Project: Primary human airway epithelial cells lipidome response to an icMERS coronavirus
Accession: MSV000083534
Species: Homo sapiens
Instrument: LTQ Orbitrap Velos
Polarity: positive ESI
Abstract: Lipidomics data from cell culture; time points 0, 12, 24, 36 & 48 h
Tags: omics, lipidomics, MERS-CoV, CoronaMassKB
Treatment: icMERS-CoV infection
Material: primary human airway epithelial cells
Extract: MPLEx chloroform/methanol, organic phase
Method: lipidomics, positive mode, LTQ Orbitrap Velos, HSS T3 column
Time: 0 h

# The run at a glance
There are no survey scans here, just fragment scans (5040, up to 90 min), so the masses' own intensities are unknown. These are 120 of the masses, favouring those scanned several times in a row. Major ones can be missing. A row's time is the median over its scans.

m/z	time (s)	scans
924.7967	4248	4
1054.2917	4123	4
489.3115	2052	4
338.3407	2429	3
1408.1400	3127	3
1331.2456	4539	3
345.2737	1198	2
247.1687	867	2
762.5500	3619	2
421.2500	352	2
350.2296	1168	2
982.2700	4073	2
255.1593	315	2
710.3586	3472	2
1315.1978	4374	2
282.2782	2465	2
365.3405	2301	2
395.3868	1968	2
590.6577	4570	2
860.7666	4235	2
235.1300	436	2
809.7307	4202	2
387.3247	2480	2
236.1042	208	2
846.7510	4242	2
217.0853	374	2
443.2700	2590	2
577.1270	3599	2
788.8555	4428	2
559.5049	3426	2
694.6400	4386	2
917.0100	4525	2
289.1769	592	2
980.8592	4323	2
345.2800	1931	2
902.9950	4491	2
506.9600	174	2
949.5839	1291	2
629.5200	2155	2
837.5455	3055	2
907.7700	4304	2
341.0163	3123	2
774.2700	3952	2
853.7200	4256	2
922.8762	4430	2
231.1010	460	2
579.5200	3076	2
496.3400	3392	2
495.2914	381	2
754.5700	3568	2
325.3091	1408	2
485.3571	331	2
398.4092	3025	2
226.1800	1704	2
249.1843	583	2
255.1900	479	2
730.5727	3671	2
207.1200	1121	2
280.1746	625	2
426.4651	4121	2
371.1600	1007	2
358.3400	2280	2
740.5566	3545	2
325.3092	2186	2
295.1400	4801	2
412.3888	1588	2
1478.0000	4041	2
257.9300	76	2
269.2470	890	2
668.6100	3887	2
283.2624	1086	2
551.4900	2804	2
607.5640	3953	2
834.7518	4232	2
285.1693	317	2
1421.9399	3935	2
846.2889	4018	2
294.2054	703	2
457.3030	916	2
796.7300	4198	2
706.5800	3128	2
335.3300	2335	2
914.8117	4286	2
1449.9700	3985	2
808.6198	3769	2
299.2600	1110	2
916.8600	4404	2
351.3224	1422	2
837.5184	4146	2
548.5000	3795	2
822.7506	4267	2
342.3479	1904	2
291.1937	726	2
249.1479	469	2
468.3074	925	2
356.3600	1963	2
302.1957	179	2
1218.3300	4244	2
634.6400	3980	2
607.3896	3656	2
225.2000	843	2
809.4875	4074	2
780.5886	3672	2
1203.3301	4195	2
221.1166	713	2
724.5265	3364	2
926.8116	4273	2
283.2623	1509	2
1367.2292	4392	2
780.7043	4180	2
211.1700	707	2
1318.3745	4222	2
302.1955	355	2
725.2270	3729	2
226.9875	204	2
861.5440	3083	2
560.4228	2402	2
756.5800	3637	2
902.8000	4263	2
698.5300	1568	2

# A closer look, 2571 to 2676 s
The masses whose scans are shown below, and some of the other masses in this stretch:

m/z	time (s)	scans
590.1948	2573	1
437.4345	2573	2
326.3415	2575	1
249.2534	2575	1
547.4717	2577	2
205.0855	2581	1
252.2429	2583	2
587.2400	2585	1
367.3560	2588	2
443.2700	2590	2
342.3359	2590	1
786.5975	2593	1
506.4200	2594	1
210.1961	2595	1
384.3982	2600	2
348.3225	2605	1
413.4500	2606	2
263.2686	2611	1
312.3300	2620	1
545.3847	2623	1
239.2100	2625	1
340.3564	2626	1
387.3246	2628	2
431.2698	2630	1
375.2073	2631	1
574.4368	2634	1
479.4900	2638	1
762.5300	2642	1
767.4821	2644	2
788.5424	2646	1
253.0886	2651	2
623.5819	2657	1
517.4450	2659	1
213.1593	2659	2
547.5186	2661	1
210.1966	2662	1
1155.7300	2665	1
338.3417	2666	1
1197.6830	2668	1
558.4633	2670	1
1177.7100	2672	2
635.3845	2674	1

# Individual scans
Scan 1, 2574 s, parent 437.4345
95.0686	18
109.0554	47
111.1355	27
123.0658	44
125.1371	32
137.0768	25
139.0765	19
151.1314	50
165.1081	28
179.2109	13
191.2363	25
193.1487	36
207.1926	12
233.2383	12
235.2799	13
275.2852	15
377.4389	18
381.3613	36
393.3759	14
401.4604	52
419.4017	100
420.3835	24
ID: The ion is C29H57O2+. This scan alone may not settle the call. Much of the strong signal is not assigned to this ion.

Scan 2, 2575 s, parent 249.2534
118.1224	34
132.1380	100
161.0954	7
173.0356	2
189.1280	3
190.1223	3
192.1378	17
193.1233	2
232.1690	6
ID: Low-mass fragments fit 132.1380 C7H18NO+, 118.1224 C6H16NO+.

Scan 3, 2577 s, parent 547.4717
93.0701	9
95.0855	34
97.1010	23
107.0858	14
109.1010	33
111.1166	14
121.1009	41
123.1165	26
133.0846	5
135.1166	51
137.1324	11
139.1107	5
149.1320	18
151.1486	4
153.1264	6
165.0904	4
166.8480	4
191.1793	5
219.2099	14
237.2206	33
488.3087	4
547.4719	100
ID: Ion C35H63O4+, likely [M+H-H2O]+ of C35H64O5; structure open. Likely class: Glycerolipids.
Peaks:
- 547.4719 C35H63O4+ precursor
- 237.2206 C16H29O+
- 219.2099 C16H27+
- 191.1793 C14H23+
- 165.0904 C10H13O2+
- 153.1264 C10H17O+
- 151.1486 C11H19+
- 149.1320 C11H17+
- 139.1107 C9H15O+
- 137.1324 C10H17+
- 135.1166 C10H15+
- 123.1165 C9H15+
- 121.1009 C9H13+
- 111.1166 C8H15+
- 109.1010 C8H13+
- 107.0858 C8H11+
- 97.1010 C7H13+
- 95.0855 C7H11+
- 93.0701 C7H9+

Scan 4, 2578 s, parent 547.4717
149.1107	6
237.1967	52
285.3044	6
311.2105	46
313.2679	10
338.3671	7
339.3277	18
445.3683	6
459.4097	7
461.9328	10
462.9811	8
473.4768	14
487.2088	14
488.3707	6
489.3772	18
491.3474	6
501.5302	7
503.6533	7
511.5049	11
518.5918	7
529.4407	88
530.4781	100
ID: The ion is C35H63O4+. This scan alone may not settle the call. Much of the strong signal is not assigned to this ion.

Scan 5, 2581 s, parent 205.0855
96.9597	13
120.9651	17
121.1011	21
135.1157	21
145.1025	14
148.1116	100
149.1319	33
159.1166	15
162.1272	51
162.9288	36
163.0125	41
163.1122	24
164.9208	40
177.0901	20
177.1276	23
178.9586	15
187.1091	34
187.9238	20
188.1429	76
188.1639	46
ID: Ion formula probably C12H13O3+. This spectrum alone may not be enough to confirm it.

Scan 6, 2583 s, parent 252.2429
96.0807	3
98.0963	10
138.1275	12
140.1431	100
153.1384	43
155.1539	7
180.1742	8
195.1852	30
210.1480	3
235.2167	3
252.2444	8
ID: Ion C15H30N3+, likely [M+H]+ of C15H29N3; structure open.
Peaks:
- 252.2444 C15H30N3+ precursor
- 195.1852 C12H23N2+ (C3H7N lost)
- 180.1742 C12H22N+ (C3H8N2 lost)
- 155.1539 C9H19N2+ (C6H11N lost)
- 153.1384 C9H17N2+ (C6H13N lost)
- 140.1431 C9H18N+
- 138.1275 C9H16N+
- 98.0963 C6H12N+

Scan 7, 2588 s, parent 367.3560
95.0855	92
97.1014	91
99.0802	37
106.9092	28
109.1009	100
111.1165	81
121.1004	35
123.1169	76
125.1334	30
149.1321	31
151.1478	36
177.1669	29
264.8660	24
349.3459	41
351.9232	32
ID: Ion C24H47O2+, likely [M+H]+ of C24H46O2; structure open.
Peaks:
- 349.3459 C24H45O+ (H2O lost)
- 151.1478 C11H19+
- 149.1321 C11H17+
- 123.1169 C9H15+
- 121.1004 C9H13+
- 111.1165 C8H15+
- 109.1009 C8H13+
- 99.0802 C6H11O+
- 97.1014 C7H13+
- 95.0855 C7H11+

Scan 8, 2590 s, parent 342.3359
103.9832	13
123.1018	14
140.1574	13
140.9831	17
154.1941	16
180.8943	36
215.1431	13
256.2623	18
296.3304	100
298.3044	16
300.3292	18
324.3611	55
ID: Ion formula probably C21H44NO2+.

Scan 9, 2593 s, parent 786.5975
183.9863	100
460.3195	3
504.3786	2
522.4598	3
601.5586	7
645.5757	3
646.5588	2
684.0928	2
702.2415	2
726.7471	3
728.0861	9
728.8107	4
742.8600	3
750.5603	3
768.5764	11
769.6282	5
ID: Ion formula probably C44H85NO8P+.

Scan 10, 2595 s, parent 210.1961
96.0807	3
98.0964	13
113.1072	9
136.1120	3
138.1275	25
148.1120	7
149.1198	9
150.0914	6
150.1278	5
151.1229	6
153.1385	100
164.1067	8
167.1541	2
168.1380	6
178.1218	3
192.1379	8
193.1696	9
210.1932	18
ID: Ion C12H24N3+, likely [M+H]+ of C12H23N3; structure open.
Peaks:
- 193.1696 C12H21N2+ (NH3 lost)
- 153.1385 C9H17N2+ (C3H7N lost)
- 151.1229 C9H15N2+ (C3H9N lost)
- 150.1278 C10H16N+ (C2H8N2 lost)
- 138.1275 C9H16N+ (C3H8N2 lost)
- 113.1072 C6H13N2+ (C6H11N lost)
- 98.0964 C6H12N+

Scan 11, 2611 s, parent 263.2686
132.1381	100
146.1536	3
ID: Ion formula probably C14H35N2O2+.
Peaks:
- 132.1381 C7H18NO+

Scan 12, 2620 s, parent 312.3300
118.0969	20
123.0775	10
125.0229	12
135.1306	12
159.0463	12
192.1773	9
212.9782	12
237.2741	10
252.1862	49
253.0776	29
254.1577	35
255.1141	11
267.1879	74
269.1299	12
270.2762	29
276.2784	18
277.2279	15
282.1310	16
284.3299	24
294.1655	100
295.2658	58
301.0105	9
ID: Unassigned.

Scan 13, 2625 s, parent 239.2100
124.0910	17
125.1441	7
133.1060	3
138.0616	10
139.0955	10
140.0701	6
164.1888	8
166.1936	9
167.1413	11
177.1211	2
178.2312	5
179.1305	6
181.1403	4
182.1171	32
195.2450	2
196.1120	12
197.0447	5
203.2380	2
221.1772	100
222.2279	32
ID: Ion formula probably C14H27N2O+. This scan alone may not settle the call. Much of the strong signal is not assigned to this ion.

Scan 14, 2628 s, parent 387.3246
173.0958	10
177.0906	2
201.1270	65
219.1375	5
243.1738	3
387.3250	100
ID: Ion formula probably C26H43O2+.
Peaks:
- 387.3250 C26H43O2+ precursor
- 219.1375 C14H19O2+
- 201.1270 C14H17O+
- 173.0958 C12H13O+

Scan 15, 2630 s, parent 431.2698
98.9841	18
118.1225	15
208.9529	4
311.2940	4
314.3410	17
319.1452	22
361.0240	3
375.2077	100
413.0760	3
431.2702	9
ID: Neutral losses: C4H8 to 375.2077. Low-mass fragments fit 118.1225 C6H16NO+.

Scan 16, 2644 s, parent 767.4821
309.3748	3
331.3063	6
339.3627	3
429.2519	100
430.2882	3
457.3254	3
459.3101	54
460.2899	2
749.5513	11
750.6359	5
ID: Ion C40H73NaO10P+, likely [M+Na]+ of C40H73O10P; structure open. Likely class: Glycerophospholipids. This scan alone may not settle the call.
Peaks:
- 459.3101 C28H43O5+
- 429.2519 C24H39NaO3P+

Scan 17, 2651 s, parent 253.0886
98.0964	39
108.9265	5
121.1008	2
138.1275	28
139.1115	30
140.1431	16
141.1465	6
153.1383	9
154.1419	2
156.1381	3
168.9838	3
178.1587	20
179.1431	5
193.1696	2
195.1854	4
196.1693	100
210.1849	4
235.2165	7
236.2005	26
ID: Low-mass fragments fit 139.1115 C9H15O+.

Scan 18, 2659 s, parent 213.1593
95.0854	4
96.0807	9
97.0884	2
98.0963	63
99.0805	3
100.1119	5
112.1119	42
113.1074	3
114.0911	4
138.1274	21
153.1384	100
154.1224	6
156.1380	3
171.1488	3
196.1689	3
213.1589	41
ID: The ion is C11H21N2O2+.
Peaks:
- 213.1589 C11H21N2O2+ precursor
- 154.1224 C9H16NO+ (C2H5NO lost)
- 153.1384 C9H17N2+ (C2H4O2 lost)
- 138.1274 C9H16N+ (C2H5NO2 lost)
- 114.0911 C6H12NO+ (C5H9NO lost)
- 112.1119 C7H14N+
- 100.1119 C6H14N+
- 98.0963 C6H12N+
- 96.0807 C6H10N+

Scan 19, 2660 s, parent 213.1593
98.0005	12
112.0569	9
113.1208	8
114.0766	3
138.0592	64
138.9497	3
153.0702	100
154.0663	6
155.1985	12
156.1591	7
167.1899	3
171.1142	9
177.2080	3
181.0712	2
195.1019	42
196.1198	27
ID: The ion is C11H21N2O2+. This scan alone may not settle the call. Much of the strong signal is not assigned to this ion.

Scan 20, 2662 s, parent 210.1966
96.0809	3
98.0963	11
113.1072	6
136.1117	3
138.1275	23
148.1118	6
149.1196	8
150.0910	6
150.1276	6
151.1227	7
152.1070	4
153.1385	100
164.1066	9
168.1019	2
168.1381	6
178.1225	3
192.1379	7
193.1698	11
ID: Ion C12H24N3+, likely [M+H]+ of C12H23N3; structure open.
Peaks:
- 193.1698 C12H21N2+ (NH3 lost)
- 153.1385 C9H17N2+ (C3H7N lost)
- 151.1227 C9H15N2+ (C3H9N lost)
- 150.1276 C10H16N+ (C2H8N2 lost)
- 138.1275 C9H16N+ (C3H8N2 lost)
- 113.1072 C6H13N2+ (C6H11N lost)
- 98.0963 C6H12N+

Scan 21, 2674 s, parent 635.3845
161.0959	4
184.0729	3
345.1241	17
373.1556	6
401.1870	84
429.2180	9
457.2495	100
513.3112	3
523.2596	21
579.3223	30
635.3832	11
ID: Neutral losses: C4H8 to 579.3223. Tentative formulas, best first: C29H55N4O11+ 0.09.

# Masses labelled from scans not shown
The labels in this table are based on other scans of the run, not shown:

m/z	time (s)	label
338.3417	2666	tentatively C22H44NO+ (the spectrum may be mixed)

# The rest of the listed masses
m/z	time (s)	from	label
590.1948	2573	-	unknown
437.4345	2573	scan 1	probably C29H57O2+ (the spectrum may be mixed)
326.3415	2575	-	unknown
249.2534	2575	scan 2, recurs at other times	unknown (perhaps background, or a peak's tail)
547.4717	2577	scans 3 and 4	probably C35H64O5 [M+H-H2O]+
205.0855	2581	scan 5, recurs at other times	tentatively C12H13O3+ (perhaps background, or a peak's tail)
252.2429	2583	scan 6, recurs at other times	probably C15H29N3 [M+H]+ (perhaps background, or a peak's tail)
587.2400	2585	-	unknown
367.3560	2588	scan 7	probably C24H46O2 [M+H]+
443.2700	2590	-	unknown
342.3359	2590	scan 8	tentatively C21H44NO2+
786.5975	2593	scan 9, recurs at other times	tentatively C44H85NO8P+ (perhaps background, or a peak's tail)
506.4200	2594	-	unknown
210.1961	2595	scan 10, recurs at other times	probably C12H23N3 [M+H]+ (perhaps background, or a peak's tail)
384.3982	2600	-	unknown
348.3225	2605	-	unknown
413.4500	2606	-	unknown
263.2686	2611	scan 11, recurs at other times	tentatively C14H35N2O2+ (perhaps background, or a peak's tail)
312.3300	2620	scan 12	unknown
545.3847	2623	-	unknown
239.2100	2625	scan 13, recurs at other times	tentatively C14H27N2O+ (the spectrum may be mixed) (perhaps background, or a peak's tail)
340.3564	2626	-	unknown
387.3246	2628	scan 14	tentatively C26H43O2+
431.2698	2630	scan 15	unknown
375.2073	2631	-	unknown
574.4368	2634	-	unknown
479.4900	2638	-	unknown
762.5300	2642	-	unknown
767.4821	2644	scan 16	probably C40H73O10P [M+Na]+
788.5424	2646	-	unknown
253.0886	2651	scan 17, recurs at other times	unknown (perhaps background, or a peak's tail)
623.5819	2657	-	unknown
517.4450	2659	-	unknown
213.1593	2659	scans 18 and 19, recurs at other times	C11H21N2O2+ (perhaps background, or a peak's tail)
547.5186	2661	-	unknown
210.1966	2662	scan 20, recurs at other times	probably C12H23N3 [M+H]+ (perhaps background, or a peak's tail)
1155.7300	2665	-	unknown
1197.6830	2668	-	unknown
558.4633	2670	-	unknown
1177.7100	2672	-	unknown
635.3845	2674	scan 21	unknown